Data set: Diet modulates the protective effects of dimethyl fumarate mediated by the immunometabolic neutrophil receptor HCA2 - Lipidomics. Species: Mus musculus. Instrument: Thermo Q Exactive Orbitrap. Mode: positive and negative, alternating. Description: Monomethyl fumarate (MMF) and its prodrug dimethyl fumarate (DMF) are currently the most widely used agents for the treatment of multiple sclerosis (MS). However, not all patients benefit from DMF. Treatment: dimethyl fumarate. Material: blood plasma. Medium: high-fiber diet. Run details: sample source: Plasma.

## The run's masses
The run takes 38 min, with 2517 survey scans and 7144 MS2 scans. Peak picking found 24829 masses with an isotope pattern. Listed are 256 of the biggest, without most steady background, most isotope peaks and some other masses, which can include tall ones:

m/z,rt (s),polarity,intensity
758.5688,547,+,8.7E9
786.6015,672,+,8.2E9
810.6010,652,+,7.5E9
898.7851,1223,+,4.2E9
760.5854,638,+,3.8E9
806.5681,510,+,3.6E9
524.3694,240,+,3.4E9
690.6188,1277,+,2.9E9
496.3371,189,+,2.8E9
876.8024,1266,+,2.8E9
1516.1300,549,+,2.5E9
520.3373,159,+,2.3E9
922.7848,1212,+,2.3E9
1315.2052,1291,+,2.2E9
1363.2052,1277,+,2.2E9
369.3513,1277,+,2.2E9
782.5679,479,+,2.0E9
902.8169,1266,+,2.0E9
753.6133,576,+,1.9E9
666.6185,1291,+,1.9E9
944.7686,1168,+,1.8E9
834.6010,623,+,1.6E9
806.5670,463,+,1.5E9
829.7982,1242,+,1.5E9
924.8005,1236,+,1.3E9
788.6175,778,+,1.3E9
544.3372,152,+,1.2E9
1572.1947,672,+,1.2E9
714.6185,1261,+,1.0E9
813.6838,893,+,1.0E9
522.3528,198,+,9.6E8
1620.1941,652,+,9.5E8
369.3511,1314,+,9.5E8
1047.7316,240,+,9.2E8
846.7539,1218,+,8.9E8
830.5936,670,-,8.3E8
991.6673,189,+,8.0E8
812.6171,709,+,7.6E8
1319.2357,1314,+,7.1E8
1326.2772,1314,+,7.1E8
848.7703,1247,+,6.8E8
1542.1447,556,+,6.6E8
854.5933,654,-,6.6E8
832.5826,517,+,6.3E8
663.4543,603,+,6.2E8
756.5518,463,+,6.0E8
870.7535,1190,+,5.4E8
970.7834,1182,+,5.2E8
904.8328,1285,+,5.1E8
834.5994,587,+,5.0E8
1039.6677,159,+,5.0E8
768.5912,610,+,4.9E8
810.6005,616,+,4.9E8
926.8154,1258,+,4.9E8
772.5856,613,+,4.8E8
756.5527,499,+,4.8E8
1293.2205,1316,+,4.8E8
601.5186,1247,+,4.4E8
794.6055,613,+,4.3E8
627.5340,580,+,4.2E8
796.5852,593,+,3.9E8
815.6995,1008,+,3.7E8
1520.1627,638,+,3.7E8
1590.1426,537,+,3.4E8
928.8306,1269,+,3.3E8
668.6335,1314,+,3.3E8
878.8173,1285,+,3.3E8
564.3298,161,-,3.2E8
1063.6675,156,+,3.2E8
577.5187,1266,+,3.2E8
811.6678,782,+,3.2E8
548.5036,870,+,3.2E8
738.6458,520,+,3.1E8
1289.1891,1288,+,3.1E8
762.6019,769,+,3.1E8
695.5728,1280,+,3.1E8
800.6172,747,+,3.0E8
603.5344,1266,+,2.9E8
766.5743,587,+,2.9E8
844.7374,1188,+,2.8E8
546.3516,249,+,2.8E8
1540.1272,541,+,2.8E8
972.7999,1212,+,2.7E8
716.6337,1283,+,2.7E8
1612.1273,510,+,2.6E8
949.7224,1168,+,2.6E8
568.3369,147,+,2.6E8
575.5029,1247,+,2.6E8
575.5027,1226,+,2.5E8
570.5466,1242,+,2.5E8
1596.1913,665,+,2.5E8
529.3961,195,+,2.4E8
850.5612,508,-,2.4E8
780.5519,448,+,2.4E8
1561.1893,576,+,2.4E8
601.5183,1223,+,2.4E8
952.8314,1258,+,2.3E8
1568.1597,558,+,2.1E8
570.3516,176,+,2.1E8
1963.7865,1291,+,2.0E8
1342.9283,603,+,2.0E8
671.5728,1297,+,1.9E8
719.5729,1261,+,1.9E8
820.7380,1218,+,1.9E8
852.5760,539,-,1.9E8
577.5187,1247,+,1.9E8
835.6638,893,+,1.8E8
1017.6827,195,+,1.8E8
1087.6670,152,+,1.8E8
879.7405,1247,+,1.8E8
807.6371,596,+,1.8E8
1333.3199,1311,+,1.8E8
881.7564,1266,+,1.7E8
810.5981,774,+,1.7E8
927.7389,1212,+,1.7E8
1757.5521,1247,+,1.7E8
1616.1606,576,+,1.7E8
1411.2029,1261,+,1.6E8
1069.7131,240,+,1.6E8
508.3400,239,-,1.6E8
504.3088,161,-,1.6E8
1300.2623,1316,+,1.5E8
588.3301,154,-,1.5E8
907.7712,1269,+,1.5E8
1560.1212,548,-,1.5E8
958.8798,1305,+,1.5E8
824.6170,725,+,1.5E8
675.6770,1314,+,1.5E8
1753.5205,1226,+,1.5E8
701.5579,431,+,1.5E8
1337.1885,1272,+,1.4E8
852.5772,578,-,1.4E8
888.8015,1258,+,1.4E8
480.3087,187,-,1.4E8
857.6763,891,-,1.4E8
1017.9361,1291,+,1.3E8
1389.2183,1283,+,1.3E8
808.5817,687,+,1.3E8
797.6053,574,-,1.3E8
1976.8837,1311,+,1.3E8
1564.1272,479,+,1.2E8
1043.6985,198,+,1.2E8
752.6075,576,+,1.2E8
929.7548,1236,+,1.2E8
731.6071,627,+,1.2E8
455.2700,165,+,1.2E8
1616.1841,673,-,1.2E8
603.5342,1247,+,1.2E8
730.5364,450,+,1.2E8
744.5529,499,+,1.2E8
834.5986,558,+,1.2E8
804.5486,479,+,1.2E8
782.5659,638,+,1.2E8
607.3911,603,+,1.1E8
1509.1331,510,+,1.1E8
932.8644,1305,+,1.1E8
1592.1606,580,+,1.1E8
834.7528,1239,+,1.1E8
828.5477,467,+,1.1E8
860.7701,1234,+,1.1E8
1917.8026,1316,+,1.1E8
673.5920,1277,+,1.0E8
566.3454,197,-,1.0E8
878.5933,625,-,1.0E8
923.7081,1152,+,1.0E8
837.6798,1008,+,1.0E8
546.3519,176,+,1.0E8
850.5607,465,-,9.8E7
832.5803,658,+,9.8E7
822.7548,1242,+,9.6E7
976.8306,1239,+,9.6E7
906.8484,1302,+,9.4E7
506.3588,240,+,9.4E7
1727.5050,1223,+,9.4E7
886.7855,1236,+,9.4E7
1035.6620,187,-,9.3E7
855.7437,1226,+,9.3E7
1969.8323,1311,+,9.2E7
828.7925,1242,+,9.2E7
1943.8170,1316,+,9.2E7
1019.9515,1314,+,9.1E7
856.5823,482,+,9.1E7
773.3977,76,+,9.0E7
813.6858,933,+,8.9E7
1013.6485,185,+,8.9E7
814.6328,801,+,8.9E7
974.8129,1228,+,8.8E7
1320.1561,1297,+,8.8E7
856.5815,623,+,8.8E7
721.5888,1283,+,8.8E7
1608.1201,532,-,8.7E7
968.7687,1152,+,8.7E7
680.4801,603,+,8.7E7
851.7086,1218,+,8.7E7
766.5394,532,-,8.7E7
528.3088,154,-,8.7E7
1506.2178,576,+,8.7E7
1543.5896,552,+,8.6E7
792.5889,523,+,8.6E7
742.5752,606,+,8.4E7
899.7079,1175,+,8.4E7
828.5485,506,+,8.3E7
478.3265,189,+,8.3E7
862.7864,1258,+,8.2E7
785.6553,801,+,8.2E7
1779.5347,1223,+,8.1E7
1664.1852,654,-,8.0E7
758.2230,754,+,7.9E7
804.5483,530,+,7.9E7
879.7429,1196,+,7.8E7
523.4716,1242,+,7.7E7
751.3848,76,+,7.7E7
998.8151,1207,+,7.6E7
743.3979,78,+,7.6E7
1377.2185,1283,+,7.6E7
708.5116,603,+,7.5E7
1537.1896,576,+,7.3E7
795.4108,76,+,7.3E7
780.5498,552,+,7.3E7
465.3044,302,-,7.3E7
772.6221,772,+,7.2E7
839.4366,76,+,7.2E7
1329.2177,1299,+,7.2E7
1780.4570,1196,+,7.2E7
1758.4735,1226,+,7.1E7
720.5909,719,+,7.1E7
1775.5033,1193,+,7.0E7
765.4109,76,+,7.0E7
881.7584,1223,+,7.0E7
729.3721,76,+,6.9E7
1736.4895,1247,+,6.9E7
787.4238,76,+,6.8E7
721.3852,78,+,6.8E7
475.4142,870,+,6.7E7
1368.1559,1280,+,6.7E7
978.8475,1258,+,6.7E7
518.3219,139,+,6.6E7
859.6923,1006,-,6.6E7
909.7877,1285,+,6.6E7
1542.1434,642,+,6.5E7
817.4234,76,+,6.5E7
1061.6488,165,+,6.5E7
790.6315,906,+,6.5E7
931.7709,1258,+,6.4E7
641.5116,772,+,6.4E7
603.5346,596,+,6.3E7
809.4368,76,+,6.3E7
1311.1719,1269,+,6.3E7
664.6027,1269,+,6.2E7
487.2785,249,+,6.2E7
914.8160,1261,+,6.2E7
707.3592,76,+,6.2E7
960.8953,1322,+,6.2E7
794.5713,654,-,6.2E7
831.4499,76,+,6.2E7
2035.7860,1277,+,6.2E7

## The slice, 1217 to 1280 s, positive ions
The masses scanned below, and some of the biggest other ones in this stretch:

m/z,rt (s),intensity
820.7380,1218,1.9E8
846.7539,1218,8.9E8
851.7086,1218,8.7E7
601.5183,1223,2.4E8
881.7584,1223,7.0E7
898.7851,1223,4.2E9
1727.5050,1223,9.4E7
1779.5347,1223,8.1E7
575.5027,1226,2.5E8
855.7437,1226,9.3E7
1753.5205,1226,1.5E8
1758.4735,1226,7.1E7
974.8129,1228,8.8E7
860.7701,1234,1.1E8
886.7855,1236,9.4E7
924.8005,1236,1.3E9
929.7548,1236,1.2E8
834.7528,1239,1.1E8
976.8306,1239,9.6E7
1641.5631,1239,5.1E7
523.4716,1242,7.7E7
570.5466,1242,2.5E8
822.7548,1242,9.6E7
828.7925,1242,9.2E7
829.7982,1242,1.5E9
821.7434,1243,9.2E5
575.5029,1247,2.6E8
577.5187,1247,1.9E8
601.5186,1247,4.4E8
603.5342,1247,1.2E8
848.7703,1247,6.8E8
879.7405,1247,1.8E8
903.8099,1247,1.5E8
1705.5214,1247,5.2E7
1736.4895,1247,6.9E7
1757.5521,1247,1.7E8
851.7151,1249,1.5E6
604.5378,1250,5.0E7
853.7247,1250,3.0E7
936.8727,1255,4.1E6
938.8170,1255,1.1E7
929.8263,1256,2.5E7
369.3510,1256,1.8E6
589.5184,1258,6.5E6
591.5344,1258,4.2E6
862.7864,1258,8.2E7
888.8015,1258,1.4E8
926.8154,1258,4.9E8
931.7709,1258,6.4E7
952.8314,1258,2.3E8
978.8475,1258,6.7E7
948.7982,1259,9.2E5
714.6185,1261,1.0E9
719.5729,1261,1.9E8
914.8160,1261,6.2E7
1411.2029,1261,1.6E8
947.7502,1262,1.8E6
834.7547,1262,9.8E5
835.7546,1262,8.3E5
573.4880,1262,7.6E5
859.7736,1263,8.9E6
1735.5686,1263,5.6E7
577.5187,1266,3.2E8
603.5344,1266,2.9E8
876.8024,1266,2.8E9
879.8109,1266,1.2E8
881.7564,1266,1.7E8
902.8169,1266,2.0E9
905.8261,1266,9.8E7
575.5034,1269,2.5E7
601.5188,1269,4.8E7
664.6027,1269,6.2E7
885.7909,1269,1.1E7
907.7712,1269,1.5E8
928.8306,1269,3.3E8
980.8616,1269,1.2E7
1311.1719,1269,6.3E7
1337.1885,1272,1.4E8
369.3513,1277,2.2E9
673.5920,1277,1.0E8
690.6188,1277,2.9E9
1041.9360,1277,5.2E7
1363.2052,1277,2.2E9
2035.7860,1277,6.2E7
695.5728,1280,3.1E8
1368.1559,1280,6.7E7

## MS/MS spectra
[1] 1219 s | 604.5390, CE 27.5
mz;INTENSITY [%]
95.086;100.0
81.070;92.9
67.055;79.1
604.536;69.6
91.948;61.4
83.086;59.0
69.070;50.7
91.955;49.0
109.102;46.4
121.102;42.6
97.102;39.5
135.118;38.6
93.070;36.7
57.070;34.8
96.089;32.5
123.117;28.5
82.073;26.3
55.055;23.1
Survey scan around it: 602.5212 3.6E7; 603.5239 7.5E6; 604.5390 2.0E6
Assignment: Tentative composition C39H71O4+.

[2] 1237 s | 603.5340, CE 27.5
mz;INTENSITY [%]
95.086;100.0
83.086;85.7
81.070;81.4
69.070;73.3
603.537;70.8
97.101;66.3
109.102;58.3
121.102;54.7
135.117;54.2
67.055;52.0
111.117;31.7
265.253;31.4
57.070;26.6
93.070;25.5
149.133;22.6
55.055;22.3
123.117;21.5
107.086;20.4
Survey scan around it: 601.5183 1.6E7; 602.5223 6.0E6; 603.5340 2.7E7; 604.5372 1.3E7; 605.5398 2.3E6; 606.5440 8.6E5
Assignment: Ion C39H71O4+, likely [M+H-H2O]+ of C39H72O5; structure open. Estimated probability 0.95. Class: Glycerolipids.
Fragment ions: m/z 55.055 C4H7+; m/z 57.070 C4H9+; m/z 67.055 C5H7+; m/z 69.070 C5H9+; m/z 81.070 C6H9+; m/z 83.086 C6H11+; m/z 93.070 C7H9+; m/z 95.086 C7H11+; m/z 97.101 C7H13+; m/z 107.086 C8H11+; m/z 109.102 C8H13+; m/z 111.117 C8H15+; m/z 121.102 C9H13+; m/z 123.117 C9H15+; m/z 135.117 C10H15+; m/z 149.133 C11H17+; m/z 265.253 C18H33O+; m/z 603.537 C39H71O4+ (precursor)

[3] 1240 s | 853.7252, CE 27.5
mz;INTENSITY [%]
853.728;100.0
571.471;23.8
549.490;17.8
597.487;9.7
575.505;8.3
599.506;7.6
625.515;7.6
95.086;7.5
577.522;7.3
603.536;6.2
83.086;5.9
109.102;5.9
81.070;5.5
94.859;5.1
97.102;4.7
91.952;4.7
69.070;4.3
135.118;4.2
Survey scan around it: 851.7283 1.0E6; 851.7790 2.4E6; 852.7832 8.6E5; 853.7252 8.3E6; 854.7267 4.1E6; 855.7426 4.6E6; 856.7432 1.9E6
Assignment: Ion C53H98NaO6+, likely [M+Na]+ of C53H98O6; structure open. Estimated probability 0.92. Class: Glycerolipids.
Fragment ions: m/z 69.070 C5H9+; m/z 81.070 C6H9+; m/z 83.086 C6H11+; m/z 95.086 C7H11+; m/z 97.102 C7H13+; m/z 109.102 C8H13+; m/z 135.118 C10H15+; m/z 597.487 C37H66NaO4+; m/z 625.515 C39H70NaO4+; m/z 853.728 C53H98NaO6+ (precursor)

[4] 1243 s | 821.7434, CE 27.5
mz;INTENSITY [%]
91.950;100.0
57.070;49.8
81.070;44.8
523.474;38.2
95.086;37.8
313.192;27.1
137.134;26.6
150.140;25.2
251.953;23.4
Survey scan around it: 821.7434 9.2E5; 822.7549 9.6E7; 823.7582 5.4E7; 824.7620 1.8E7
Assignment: Tentative composition C51H98NO6+. What was isolated is the M+1 isotope of that ion. Estimated probability 0.75.

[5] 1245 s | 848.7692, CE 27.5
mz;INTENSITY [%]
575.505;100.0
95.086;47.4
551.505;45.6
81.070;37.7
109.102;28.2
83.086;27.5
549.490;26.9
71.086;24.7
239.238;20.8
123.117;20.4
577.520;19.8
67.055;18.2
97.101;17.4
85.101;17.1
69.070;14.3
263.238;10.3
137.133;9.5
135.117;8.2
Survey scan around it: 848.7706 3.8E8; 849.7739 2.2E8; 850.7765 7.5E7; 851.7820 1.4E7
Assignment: Comes out with scan 3, and together they fit one molecule, C53H98O6, as [M+Na]+ there and [M+NH4]+ here. Lipid: TG 50:2 (C53H98O6, [M+NH4]+).
Fragment ions: m/z 67.055 C5H7+; m/z 69.070 C5H9+; m/z 71.086 C5H11+; m/z 81.070 C6H9+; m/z 83.086 C6H11+; m/z 85.101 C6H13+; m/z 95.086 C7H11+; m/z 97.101 C7H13+; m/z 109.102 C8H13+; m/z 123.117 C9H15+; m/z 135.117 C10H15+; m/z 137.133 C10H17+; m/z 239.238 C16H31O+; m/z 263.238 C18H31O+; m/z 549.490 C35H65O4+; m/z 551.505 C35H67O4+; m/z 575.505 C37H67O4+; m/z 577.520 C37H69O4+

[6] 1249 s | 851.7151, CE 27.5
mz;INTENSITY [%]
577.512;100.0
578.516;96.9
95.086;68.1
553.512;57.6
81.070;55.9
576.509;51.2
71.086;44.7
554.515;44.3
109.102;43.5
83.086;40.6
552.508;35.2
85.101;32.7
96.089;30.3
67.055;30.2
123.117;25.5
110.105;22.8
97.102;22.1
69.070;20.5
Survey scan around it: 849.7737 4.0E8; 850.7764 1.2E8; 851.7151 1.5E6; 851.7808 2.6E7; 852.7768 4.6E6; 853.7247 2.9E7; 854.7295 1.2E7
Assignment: Tentative composition C53H96NaO6+. Estimated probability 0.87. Class: Glycerolipids. The spectrum may be mixed.
Fragment ions: m/z 67.055 C5H7+; m/z 69.070 C5H9+; m/z 71.086 C5H11+; m/z 81.070 C6H9+; m/z 83.086 C6H11+; m/z 85.101 C6H13+; m/z 95.086 C7H11+; m/z 97.102 C7H13+; m/z 109.102 C8H13+; m/z 123.117 C9H15+

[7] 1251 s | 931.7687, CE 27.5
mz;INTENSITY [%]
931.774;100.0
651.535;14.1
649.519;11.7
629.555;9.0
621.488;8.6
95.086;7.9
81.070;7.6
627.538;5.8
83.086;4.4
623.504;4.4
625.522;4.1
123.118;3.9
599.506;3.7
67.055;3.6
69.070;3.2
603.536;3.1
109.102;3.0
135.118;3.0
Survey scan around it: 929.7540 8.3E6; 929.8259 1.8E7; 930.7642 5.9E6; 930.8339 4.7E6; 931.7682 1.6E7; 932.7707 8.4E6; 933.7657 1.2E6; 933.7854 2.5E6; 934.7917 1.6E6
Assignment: Ion C59H104NaO6+, likely [M+Na]+ of C59H104O6; structure open. Estimated probability 0.91. Class: Glycerolipids.
Fragment ions: m/z 67.055 C5H7+; m/z 69.070 C5H9+; m/z 81.070 C6H9+; m/z 83.086 C6H11+; m/z 95.086 C7H11+; m/z 109.102 C8H13+; m/z 123.118 C9H15+; m/z 135.118 C10H15+; m/z 931.774 C59H104NaO6+ (precursor)

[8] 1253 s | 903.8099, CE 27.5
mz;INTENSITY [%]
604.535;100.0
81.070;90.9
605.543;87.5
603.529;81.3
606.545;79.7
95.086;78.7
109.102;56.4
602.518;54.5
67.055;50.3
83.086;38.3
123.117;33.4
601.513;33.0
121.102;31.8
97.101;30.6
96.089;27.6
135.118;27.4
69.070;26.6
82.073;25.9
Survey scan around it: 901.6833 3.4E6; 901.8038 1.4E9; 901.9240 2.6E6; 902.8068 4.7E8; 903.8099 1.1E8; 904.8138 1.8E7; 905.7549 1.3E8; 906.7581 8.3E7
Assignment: Composition C56H107N2O6+; not identified further. Another ion of the same compound would help confirm this. Estimated probability 0.97.
Fragment ions: m/z 67.055 C5H7+; m/z 69.070 C5H9+; m/z 81.070 C6H9+; m/z 83.086 C6H11+; m/z 95.086 C7H11+; m/z 97.101 C7H13+; m/z 109.102 C8H13+; m/z 121.102 C9H13+; m/z 123.117 C9H15+; m/z 135.118 C10H15+; m/z 601.513 C34H69N2O6+; m/z 602.518 C38H68NO4+; m/z 603.529 C34H71N2O6+; m/z 604.535 C38H70NO4+; m/z 606.545 C38H72NO4+

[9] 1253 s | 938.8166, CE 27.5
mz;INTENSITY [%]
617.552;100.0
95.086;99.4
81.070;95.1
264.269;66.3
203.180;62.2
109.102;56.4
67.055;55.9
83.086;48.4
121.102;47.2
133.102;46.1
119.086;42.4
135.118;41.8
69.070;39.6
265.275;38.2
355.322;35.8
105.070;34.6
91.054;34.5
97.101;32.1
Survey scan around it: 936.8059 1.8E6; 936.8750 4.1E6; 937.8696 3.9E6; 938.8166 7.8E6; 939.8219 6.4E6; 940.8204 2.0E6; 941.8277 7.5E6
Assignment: Composition C60H108NO6+; not identified further. Estimated probability 0.93. Class: Glycerolipids.
Fragment ions: m/z 67.055 C5H7+; m/z 69.070 C5H9+; m/z 81.070 C6H9+; m/z 83.086 C6H11+; m/z 91.054 C7H7+; m/z 95.086 C7H11+; m/z 97.101 C7H13+; m/z 105.070 C8H9+; m/z 109.102 C8H13+; m/z 119.086 C9H11+; m/z 121.102 C9H13+; m/z 133.102 C10H13+; m/z 135.118 C10H15+; m/z 203.180 C15H23+; m/z 264.269 C18H34N+; m/z 355.322 C22H43O3+; m/z 617.552 C40H73O4+

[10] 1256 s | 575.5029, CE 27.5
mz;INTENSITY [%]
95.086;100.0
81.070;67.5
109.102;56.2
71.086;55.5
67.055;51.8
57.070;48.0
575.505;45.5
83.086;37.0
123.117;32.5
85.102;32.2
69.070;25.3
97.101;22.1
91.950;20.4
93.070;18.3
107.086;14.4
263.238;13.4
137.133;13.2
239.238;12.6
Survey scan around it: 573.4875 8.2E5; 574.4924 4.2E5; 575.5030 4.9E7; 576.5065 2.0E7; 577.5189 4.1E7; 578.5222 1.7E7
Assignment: Composition C37H67O4+; not identified further. Estimated probability 1.00. Class: Glycerolipids.
Fragment ions: m/z 57.070 C4H9+; m/z 67.055 C5H7+; m/z 69.070 C5H9+; m/z 71.086 C5H11+; m/z 81.070 C6H9+; m/z 83.086 C6H11+; m/z 85.102 C6H13+; m/z 93.070 C7H9+; m/z 95.086 C7H11+; m/z 97.101 C7H13+; m/z 107.086 C8H11+; m/z 109.102 C8H13+; m/z 123.117 C9H15+; m/z 137.133 C10H17+; m/z 239.238 C16H31O+; m/z 263.238 C18H31O+; m/z 575.505 C37H67O4+ (precursor)

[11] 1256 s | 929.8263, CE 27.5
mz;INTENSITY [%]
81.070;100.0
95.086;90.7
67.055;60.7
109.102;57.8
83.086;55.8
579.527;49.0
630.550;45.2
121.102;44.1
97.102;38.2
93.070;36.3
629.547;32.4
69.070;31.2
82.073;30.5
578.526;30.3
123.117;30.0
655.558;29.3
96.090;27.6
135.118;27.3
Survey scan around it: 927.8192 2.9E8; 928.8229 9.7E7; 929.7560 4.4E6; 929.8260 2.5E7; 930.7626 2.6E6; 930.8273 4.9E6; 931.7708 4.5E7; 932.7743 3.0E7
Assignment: Composition C58H109N2O6+; not identified further. Another ion of the same compound would help confirm this. Estimated probability 0.96.
Fragment ions: m/z 67.055 C5H7+; m/z 69.070 C5H9+; m/z 81.070 C6H9+; m/z 83.086 C6H11+; m/z 93.070 C7H9+; m/z 95.086 C7H11+; m/z 97.102 C7H13+; m/z 109.102 C8H13+; m/z 121.102 C9H13+; m/z 123.117 C9H15+; m/z 135.118 C10H15+; m/z 630.550 C40H72NO4+

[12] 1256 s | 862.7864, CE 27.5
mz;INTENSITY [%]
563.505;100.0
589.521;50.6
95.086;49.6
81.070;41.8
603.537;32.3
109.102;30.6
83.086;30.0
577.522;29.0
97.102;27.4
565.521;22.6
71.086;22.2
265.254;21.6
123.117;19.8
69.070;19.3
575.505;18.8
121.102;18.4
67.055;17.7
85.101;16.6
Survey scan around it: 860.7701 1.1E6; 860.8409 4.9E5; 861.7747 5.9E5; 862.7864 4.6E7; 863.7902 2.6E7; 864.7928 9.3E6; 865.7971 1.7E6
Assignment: Lipid: TG 51:2 (C54H100O6, [M+NH4]+).
Fragment ions: m/z 67.055 C5H7+; m/z 69.070 C5H9+; m/z 71.086 C5H11+; m/z 81.070 C6H9+; m/z 83.086 C6H11+; m/z 85.101 C6H13+; m/z 95.086 C7H11+; m/z 97.102 C7H13+; m/z 109.102 C8H13+; m/z 121.102 C9H13+; m/z 123.117 C9H15+; m/z 265.254 C18H33O+; m/z 563.505 C36H67O4+; m/z 565.521 C36H69O4+; m/z 575.505 C37H67O4+; m/z 577.522 C37H69O4+; m/z 589.521 C38H69O4+; m/z 603.537 C39H71O4+

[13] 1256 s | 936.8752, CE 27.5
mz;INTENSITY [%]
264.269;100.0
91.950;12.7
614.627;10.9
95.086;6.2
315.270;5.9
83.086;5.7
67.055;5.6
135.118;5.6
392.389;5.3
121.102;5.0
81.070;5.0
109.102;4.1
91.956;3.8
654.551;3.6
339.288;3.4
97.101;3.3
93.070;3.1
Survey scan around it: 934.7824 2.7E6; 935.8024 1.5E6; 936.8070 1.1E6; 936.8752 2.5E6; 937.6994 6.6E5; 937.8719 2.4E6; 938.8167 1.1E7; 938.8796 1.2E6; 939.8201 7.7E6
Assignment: Low-mass fragments fit 135.118 C10H15+, 121.102 C9H13+, 95.086 C7H11+, 83.086 C6H11+, 67.055 C5H7+.

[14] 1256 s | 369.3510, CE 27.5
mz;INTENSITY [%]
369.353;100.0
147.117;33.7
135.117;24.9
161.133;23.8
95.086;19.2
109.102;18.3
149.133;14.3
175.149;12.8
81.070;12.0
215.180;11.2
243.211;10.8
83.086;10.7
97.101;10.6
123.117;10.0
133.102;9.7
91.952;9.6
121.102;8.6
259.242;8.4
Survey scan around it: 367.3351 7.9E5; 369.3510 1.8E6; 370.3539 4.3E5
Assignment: Composition C27H45+; not identified further. Estimated probability 1.00. Class: Steroids and steroid derivatives.
Fragment ions: m/z 81.070 C6H9+; m/z 83.086 C6H11+; m/z 95.086 C7H11+; m/z 97.101 C7H13+; m/z 109.102 C8H13+; m/z 121.102 C9H13+; m/z 123.117 C9H15+; m/z 133.102 C10H13+; m/z 135.117 C10H15+; m/z 147.117 C11H15+; m/z 149.133 C11H17+; m/z 161.133 C12H17+; m/z 175.149 C13H19+; m/z 215.180 C16H23+; m/z 243.211 C18H27+; m/z 259.242 C19H31+; m/z 369.353 C27H45+ (precursor)

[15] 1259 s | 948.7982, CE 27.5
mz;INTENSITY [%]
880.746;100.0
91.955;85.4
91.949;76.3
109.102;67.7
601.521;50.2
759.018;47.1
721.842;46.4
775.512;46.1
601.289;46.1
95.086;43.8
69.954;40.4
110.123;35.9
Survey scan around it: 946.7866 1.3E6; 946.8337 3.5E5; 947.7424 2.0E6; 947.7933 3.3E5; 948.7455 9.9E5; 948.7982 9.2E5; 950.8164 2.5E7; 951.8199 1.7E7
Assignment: Tentative composition C61H106NO6+. Much of the strong signal is not assigned to this ion. The spectrum may be mixed.

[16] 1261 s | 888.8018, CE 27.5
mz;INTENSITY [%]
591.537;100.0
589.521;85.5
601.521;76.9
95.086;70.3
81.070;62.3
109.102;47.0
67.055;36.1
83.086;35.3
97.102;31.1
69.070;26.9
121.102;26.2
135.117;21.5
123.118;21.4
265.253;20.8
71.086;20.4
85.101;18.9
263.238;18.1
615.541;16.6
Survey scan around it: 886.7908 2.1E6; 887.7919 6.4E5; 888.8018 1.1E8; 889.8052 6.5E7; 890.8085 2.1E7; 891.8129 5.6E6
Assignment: Level 3: TG 53:3 | C56H102O6 | [M+NH4]+.
Fragment ions: m/z 67.055 C5H7+; m/z 69.070 C5H9+; m/z 71.086 C5H11+; m/z 81.070 C6H9+; m/z 83.086 C6H11+; m/z 85.101 C6H13+; m/z 95.086 C7H11+; m/z 97.102 C7H13+; m/z 109.102 C8H13+; m/z 121.102 C9H13+; m/z 123.118 C9H15+; m/z 135.117 C10H15+; m/z 263.238 C18H31O+; m/z 265.253 C18H33O+; m/z 589.521 C38H69O4+; m/z 591.537 C38H71O4+; m/z 601.521 C39H69O4+; m/z 615.541 C40H71O4+

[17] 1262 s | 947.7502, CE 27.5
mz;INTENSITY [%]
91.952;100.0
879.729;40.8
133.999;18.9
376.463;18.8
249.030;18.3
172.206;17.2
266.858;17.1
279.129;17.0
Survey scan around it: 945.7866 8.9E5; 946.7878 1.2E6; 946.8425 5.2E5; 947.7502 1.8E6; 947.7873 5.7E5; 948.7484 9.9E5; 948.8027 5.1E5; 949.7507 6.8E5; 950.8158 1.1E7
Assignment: Tentative composition C59H104KO6+. Another ion of the same compound would help confirm this. Much of the strong signal is not assigned to this ion.

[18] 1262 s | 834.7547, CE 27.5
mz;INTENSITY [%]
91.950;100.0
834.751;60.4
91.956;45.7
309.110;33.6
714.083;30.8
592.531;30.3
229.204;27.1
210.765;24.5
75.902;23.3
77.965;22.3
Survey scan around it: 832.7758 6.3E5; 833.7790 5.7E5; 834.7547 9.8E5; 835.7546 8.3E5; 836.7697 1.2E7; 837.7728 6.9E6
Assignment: Composition C52H100NO6+; not identified further. This scan alone may not settle the call. Much of the strong signal is not assigned to this ion.

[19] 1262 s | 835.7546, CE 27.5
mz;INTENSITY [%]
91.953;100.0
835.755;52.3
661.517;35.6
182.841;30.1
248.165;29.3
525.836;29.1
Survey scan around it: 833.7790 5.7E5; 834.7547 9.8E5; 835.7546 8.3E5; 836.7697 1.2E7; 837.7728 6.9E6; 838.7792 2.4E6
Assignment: Tentative composition C52H100NO6+. What was isolated is the M+1 isotope of that ion.

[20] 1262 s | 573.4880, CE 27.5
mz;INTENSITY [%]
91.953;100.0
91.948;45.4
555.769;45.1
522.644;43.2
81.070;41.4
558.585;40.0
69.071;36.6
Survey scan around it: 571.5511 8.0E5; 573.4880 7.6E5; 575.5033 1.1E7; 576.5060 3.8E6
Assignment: Composition C35H66NaO4+; not identified further. Another ion of the same compound would help confirm this. Much of the strong signal is not assigned to this ion.

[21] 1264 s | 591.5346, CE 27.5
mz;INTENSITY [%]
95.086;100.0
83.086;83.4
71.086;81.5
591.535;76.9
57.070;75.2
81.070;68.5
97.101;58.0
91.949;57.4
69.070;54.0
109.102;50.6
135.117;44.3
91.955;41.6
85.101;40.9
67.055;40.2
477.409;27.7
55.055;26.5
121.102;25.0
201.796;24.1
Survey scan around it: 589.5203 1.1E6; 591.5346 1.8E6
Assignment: Ion C38H71O4+, likely [M+H-H2O]+ of C38H72O5; structure open. Estimated probability 0.91. Class: Glycerolipids.
Fragment ions: m/z 55.055 C4H7+; m/z 57.070 C4H9+; m/z 67.055 C5H7+; m/z 69.070 C5H9+; m/z 71.086 C5H11+; m/z 81.070 C6H9+; m/z 83.086 C6H11+; m/z 85.101 C6H13+; m/z 95.086 C7H11+; m/z 97.101 C7H13+; m/z 109.102 C8H13+; m/z 121.102 C9H13+; m/z 135.117 C10H15+; m/z 591.535 C38H71O4+ (precursor)

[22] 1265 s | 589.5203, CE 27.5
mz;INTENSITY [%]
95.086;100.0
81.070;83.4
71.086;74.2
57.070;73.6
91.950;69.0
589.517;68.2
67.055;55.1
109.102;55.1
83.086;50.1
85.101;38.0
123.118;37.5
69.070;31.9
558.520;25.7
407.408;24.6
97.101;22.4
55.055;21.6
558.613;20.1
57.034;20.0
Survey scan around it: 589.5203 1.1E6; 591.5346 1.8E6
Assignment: Ion C38H69O4+, likely [M+H-H2O]+ of C38H70O5; structure open. Estimated probability 0.90. Class: Glycerolipids.
Fragment ions: m/z 55.055 C4H7+; m/z 57.034 C3H5O+; m/z 57.070 C4H9+; m/z 67.055 C5H7+; m/z 69.070 C5H9+; m/z 71.086 C5H11+; m/z 81.070 C6H9+; m/z 83.086 C6H11+; m/z 85.101 C6H13+; m/z 95.086 C7H11+; m/z 97.101 C7H13+; m/z 109.102 C8H13+; m/z 123.118 C9H15+; m/z 589.517 C38H69O4+ (precursor)

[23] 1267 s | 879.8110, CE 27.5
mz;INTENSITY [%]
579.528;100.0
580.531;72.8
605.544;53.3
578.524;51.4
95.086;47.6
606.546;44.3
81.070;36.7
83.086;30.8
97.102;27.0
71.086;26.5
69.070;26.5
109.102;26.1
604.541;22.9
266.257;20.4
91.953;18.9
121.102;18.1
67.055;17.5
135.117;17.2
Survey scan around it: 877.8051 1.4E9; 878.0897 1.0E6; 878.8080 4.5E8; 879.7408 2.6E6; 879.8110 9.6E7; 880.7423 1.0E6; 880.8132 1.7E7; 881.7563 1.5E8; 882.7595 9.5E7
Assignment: Composition C54H107N2O6+; not identified further. Another ion of the same compound would help confirm this. Estimated probability 0.95.
Fragment ions: m/z 67.055 C5H7+; m/z 69.070 C5H9+; m/z 71.086 C5H11+; m/z 81.070 C6H9+; m/z 83.086 C6H11+; m/z 95.086 C7H11+; m/z 97.102 C7H13+; m/z 109.102 C8H13+; m/z 121.102 C9H13+; m/z 135.117 C10H15+; m/z 580.531 C36H70NO4+; m/z 605.544 C34H73N2O6+; m/z 606.546 C38H72NO4+

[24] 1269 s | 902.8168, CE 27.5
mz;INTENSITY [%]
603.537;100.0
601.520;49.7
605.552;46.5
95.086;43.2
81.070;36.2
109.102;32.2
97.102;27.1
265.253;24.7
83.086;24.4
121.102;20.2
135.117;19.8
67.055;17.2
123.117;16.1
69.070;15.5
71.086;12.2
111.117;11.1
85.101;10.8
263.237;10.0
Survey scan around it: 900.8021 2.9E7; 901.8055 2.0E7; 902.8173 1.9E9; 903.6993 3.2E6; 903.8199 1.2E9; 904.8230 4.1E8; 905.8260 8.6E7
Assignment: [M+NH4]+ of TG 54:3, C57H104O6 (rule-based lipid annotation). Sum composition; the individual chains are not resolved.
Fragment ions: m/z 67.055 C5H7+; m/z 69.070 C5H9+; m/z 71.086 C5H11+; m/z 81.070 C6H9+; m/z 83.086 C6H11+; m/z 85.101 C6H13+; m/z 95.086 C7H11+; m/z 97.102 C7H13+; m/z 109.102 C8H13+; m/z 111.117 C8H15+; m/z 121.102 C9H13+; m/z 123.117 C9H15+; m/z 135.117 C10H15+; m/z 263.237 C18H31O+; m/z 265.253 C18H33O+; m/z 601.520 C39H69O4+; m/z 603.537 C39H71O4+; m/z 605.552 C39H73O4+

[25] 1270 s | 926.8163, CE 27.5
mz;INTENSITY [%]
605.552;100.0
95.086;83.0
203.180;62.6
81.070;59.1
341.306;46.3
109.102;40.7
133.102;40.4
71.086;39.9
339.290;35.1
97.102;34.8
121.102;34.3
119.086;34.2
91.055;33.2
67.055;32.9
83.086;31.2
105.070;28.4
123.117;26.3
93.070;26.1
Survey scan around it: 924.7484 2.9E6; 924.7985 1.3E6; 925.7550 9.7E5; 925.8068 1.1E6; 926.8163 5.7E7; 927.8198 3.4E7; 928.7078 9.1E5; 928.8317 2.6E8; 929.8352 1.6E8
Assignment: This mass peaks at the same time as that of scan 7, and together they fit one molecule, C59H104O6, as [M+Na]+ there and [M+NH4]+ here. [M+NH4]+ of TG 56:5, C59H104O6 (rule-based lipid annotation). Sum composition; the individual chains are not resolved.
Fragment ions: m/z 67.055 C5H7+; m/z 71.086 C5H11+; m/z 81.070 C6H9+; m/z 83.086 C6H11+; m/z 91.055 C7H7+; m/z 93.070 C7H9+; m/z 95.086 C7H11+; m/z 97.102 C7H13+; m/z 105.070 C8H9+; m/z 109.102 C8H13+; m/z 119.086 C9H11+; m/z 121.102 C9H13+; m/z 123.117 C9H15+; m/z 133.102 C10H13+; m/z 203.180 C15H23+; m/z 339.290 C21H39O3+; m/z 341.306 C21H41O3+; m/z 605.552 C39H73O4+

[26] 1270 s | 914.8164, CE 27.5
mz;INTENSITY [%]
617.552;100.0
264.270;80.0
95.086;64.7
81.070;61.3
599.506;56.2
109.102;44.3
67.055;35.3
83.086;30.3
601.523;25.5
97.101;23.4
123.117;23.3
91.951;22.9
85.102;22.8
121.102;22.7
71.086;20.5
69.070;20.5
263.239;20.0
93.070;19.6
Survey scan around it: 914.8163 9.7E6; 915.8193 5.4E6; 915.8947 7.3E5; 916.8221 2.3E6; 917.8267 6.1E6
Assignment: Composition C58H108NO6+; not identified further. Estimated probability 0.99. Class: Glycerolipids.
Fragment ions: m/z 67.055 C5H7+; m/z 69.070 C5H9+; m/z 71.086 C5H11+; m/z 81.070 C6H9+; m/z 83.086 C6H11+; m/z 85.102 C6H13+; m/z 93.070 C7H9+; m/z 95.086 C7H11+; m/z 97.101 C7H13+; m/z 109.102 C8H13+; m/z 121.102 C9H13+; m/z 123.117 C9H15+; m/z 263.239 C18H31O+; m/z 264.270 C18H34N+; m/z 599.506 C39H67O4+; m/z 601.523 C39H69O4+; m/z 617.552 C40H73O4+

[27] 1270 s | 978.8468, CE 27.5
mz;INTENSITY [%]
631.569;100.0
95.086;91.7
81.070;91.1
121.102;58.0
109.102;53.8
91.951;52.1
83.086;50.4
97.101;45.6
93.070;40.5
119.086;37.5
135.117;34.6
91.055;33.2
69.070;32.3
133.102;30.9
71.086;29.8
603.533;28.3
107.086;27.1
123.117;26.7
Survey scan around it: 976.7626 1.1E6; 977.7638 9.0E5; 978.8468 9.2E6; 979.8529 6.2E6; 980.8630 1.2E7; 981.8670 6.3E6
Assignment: Tentative composition C63H112NO6+.
Fragment ions: m/z 69.070 C5H9+; m/z 71.086 C5H11+; m/z 81.070 C6H9+; m/z 83.086 C6H11+; m/z 91.055 C7H7+; m/z 93.070 C7H9+; m/z 95.086 C7H11+; m/z 97.101 C7H13+; m/z 107.086 C8H11+; m/z 109.102 C8H13+; m/z 119.086 C9H11+; m/z 121.102 C9H13+; m/z 123.117 C9H15+; m/z 133.102 C10H13+; m/z 135.117 C10H15+; m/z 603.533 C39H71O4+; m/z 631.569 C41H75O4+

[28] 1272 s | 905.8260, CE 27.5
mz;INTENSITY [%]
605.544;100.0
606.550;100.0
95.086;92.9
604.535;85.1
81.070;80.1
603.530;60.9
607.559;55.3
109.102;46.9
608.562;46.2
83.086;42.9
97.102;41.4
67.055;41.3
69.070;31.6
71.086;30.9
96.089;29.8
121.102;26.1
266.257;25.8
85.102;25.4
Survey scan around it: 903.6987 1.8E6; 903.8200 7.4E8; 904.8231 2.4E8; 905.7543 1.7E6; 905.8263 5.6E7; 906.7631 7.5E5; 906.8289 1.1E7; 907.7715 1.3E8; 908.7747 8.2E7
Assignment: Tentative composition C56H109N2O6+. Another ion of the same compound would help confirm this. Estimated probability 0.84.
Fragment ions: m/z 67.055 C5H7+; m/z 69.070 C5H9+; m/z 71.086 C5H11+; m/z 81.070 C6H9+; m/z 83.086 C6H11+; m/z 85.102 C6H13+; m/z 95.086 C7H11+; m/z 97.102 C7H13+; m/z 109.102 C8H13+; m/z 121.102 C9H13+; m/z 603.530 C34H71N2O6+; m/z 604.535 C38H70NO4+; m/z 605.544 C34H73N2O6+; m/z 606.550 C38H72NO4+; m/z 608.562 C38H74NO4+

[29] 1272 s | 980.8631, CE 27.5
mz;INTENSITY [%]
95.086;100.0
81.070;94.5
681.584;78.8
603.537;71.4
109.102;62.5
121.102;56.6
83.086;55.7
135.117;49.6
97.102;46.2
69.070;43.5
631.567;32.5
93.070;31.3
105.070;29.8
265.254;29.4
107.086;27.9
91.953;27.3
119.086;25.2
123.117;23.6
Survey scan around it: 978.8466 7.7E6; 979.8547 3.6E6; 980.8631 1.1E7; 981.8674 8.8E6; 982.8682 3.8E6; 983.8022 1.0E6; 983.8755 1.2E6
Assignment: triacylglycerol; TG 60:6; C63H110O6; [M+NH4]+. Only the total of carbons and double bonds is known.
Fragment ions: m/z 69.070 C5H9+; m/z 81.070 C6H9+; m/z 83.086 C6H11+; m/z 93.070 C7H9+; m/z 95.086 C7H11+; m/z 97.102 C7H13+; m/z 105.070 C8H9+; m/z 107.086 C8H11+; m/z 109.102 C8H13+; m/z 119.086 C9H11+; m/z 121.102 C9H13+; m/z 123.117 C9H15+; m/z 135.117 C10H15+; m/z 265.254 C18H33O+; m/z 603.537 C39H71O4+; m/z 631.567 C41H75O4+; m/z 681.584 C45H77O4+

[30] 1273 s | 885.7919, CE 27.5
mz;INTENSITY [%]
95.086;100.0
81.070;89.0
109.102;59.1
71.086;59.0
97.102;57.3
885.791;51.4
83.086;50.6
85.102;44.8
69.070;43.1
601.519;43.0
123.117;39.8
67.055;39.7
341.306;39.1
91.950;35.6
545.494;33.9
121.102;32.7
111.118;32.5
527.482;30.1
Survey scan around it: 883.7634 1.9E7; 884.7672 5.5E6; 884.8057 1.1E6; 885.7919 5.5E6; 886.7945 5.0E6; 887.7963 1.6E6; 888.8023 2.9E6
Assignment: Elutes with scan 24, and the two masses fit one molecule, C57H104O6, as [M+NH4]+ there and [M+H]+ here. That would make the ion C57H105O6+.
Fragment ions: m/z 67.055 C5H7+; m/z 69.070 C5H9+; m/z 71.086 C5H11+; m/z 81.070 C6H9+; m/z 83.086 C6H11+; m/z 85.102 C6H13+; m/z 95.086 C7H11+; m/z 97.102 C7H13+; m/z 109.102 C8H13+; m/z 111.118 C8H15+; m/z 121.102 C9H13+; m/z 123.117 C9H15+; m/z 341.306 C21H41O3+; m/z 527.482 C36H63O2+; m/z 545.494 C36H65O3+; m/z 601.519 C39H69O4+; m/z 885.791 C57H105O6+ (precursor)

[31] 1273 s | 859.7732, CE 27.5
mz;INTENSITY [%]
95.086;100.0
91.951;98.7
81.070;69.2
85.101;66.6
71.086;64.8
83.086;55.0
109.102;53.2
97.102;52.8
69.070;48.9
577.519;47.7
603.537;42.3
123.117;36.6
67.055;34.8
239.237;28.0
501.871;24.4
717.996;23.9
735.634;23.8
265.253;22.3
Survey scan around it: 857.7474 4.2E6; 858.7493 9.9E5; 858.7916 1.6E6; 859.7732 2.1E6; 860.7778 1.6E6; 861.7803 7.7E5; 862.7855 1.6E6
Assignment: Ion C55H103O6+, likely [M+H]+ of C55H102O6; structure open. Estimated probability 0.93. Class: Glycerolipids.
Fragment ions: m/z 67.055 C5H7+; m/z 69.070 C5H9+; m/z 71.086 C5H11+; m/z 81.070 C6H9+; m/z 83.086 C6H11+; m/z 85.101 C6H13+; m/z 95.086 C7H11+; m/z 97.102 C7H13+; m/z 109.102 C8H13+; m/z 123.117 C9H15+; m/z 239.237 C16H31O+; m/z 265.253 C18H33O+; m/z 577.519 C37H69O4+; m/z 603.537 C39H71O4+

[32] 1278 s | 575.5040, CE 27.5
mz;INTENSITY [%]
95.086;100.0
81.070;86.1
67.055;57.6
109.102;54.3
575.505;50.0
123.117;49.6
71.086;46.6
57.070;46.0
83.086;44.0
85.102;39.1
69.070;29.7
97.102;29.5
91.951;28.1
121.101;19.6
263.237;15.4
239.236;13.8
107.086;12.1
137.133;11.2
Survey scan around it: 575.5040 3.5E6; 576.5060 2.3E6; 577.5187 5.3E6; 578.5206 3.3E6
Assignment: Composition C37H67O4+; not identified further. Estimated probability 1.00. Class: Glycerolipids.
Fragment ions: m/z 57.070 C4H9+; m/z 67.055 C5H7+; m/z 69.070 C5H9+; m/z 71.086 C5H11+; m/z 81.070 C6H9+; m/z 83.086 C6H11+; m/z 85.102 C6H13+; m/z 95.086 C7H11+; m/z 97.102 C7H13+; m/z 107.086 C8H11+; m/z 109.102 C8H13+; m/z 121.101 C9H13+; m/z 123.117 C9H15+; m/z 137.133 C10H17+; m/z 239.236 C16H31O+; m/z 263.237 C18H31O+; m/z 575.505 C37H67O4+ (precursor)

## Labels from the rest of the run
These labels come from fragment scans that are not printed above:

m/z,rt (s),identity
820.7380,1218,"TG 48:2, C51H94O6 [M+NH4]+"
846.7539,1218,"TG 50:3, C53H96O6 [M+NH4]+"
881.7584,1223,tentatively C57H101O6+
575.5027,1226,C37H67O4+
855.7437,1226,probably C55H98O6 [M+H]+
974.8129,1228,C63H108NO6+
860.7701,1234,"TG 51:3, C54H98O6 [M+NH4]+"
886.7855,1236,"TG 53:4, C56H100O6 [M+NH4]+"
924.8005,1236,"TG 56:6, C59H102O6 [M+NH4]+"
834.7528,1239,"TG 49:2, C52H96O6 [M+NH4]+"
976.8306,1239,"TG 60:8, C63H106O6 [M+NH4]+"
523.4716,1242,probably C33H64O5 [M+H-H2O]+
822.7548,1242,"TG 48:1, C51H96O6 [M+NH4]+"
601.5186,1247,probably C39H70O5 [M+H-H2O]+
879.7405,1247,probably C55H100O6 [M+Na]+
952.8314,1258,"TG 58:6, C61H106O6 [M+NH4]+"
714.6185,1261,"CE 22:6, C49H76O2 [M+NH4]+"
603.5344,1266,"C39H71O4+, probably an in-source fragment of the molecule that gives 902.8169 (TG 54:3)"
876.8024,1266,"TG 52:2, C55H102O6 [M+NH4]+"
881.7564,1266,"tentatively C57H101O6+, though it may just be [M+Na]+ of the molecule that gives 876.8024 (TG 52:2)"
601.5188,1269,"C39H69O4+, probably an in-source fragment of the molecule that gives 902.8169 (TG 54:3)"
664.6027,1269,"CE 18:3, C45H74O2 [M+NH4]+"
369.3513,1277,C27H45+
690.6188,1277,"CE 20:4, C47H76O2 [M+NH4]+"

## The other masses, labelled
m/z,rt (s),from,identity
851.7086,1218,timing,probably [M+Na]+ of the molecule that gives 846.7539 (TG 50:3)
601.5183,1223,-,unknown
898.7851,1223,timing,probably [M+NH4]+ of the molecule that gives 881.7584 (tentatively C57H100O6)
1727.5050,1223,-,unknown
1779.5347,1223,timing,probably [2M+NH4]+ of the molecule that gives 881.7584 (tentatively C57H100O6)
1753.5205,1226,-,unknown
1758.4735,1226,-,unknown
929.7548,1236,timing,probably [M+Na]+ of the molecule that gives 924.8005 (TG 56:6)
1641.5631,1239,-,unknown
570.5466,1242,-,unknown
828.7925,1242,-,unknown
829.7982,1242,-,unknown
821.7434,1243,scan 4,perhaps an isotope peak of C51H98NO6+
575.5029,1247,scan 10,C37H67O4+
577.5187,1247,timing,probably an in-source fragment of the molecule that gives 848.7703 (TG 50:2)
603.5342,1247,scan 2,probably C39H72O5 [M+H-H2O]+
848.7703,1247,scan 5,"TG 50:2, C53H98O6 [M+NH4]+"
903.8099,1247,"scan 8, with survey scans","probably an isotope peak of 900.8009, and not the ion that its scan alone suggests"
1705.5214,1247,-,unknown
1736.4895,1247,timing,probably [2M+Na]+ of the molecule that gives 879.7405 (C55H100O6)
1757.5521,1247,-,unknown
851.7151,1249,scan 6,tentatively C53H96NaO6+ (the spectrum may be mixed)
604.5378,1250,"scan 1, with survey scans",probably an isotope peak of 603.5342
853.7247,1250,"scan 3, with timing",probably [M+Na]+ of the molecule that gives 848.7703 (TG 50:2)
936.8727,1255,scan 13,unknown
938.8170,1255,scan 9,C60H108NO6+
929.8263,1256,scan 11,probably C58H109N2O6+
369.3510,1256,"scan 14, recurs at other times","C27H45+ (perhaps background, or a peak's tail)"
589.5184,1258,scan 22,probably C38H70O5 [M+H-H2O]+
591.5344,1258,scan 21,probably C38H72O5 [M+H-H2O]+
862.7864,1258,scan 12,"TG 51:2, C54H100O6 [M+NH4]+"
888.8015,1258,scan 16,"TG 53:3, C56H102O6 [M+NH4]+"
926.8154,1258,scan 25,"TG 56:5, C59H104O6 [M+NH4]+"
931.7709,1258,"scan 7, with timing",probably [M+Na]+ of the molecule that gives 926.8154 (TG 56:5)
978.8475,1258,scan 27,tentatively C63H112NO6+
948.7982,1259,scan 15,tentatively C61H106NO6+ (the spectrum may be mixed)
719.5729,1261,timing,probably [M+Na]+ of the molecule that gives 714.6185 (CE 22:6)
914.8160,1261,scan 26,C58H108NO6+
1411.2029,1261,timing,probably [2M+NH4]+ of the molecule that gives 714.6185 (CE 22:6)
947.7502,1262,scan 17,tentatively C59H104KO6+ (the spectrum may be mixed)
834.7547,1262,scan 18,probably C52H100NO6+ (the spectrum may be mixed)
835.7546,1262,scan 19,perhaps an isotope peak of C52H100NO6+
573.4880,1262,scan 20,probably C35H66NaO4+ (the spectrum may be mixed)
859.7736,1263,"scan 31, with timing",probably [M+H]+ of the molecule that gives 876.8024 (TG 52:2)
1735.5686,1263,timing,probably [2M+NH4]+ of the molecule that gives 876.8024 (TG 52:2)
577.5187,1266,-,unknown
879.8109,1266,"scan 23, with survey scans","probably an isotope peak of 876.8024, and not the ion that its scan alone suggests"
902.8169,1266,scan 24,"TG 54:3, C57H104O6 [M+NH4]+"
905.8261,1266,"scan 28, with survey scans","probably an isotope peak of 902.8169, and not the ion that its scan alone suggests"
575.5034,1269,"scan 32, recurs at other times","C37H67O4+ (perhaps background, or a peak's tail)"
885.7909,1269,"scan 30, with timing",probably [M+H]+ of the molecule that gives 902.8169 (TG 54:3)
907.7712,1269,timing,probably [M+Na]+ of the molecule that gives 902.8169 (TG 54:3)
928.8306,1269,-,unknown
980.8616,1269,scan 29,"TG 60:6, C63H110O6 [M+NH4]+"
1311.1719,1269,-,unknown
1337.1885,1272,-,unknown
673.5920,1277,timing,probably [M+H]+ of the molecule that gives 690.6188 (CE 20:4)
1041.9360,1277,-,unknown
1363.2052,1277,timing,probably [2M+NH4]+ of the molecule that gives 690.6188 (CE 20:4)
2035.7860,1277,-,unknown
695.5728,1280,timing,probably [M+Na]+ of the molecule that gives 690.6188 (CE 20:4)
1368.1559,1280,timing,probably [2M+Na]+ of the molecule that gives 690.6188 (CE 20:4)

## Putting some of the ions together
- At 1218 s, 2 masses probably come from one molecule, TG 50:3 (C53H96O6): 846.7539 [M+NH4]+ and 851.7086 [M+Na]+.
- At 1223 s, 3 masses probably come from one molecule, C57H100O6: 881.7584 [M+H]+, 898.7851 [M+NH4]+ and 1779.5347 [2M+NH4]+.
- At 1236 s, 2 masses probably come from one molecule, TG 56:6 (C59H102O6): 924.8005 [M+NH4]+ and 929.7548 [M+Na]+.
- At 1247 s, 3 masses probably come from one molecule, TG 50:2 (C53H98O6): 848.7703 [M+NH4]+, 853.7247 [M+Na]+ and 577.5187 fragment.
- At 1247 s, 2 masses probably come from one molecule, C55H100O6: 879.7405 [M+Na]+ and 1736.4895 [2M+Na]+.
- At 1258 s, 2 masses probably come from one molecule, TG 56:5 (C59H104O6): 926.8154 [M+NH4]+ and 931.7709 [M+Na]+.
- At 1261 s, 3 masses probably come from one molecule, CE 22:6 (C49H76O2): 714.6185 [M+NH4]+, 719.5729 [M+Na]+ and 1411.2029 [2M+NH4]+.
- At 1266 s, 5 masses probably come from one molecule, TG 54:3 (C57H104O6): 902.8169 [M+NH4]+, 885.7909 [M+H]+, 907.7712 [M+Na]+, 601.5188 fragment and 603.5344 fragment.
- At 1266 s, 3 masses probably come from one molecule, TG 52:2 (C55H102O6): 876.8024 [M+NH4]+, 859.7736 [M+H]+ and 1735.5686 [2M+NH4]+.
- At 1277 s, 5 masses probably come from one molecule, CE 20:4 (C47H76O2): 690.6188 [M+NH4]+, 673.5920 [M+H]+, 695.5728 [M+Na]+, 1368.1559 [2M+Na]+ and 1363.2052 [2M+NH4]+.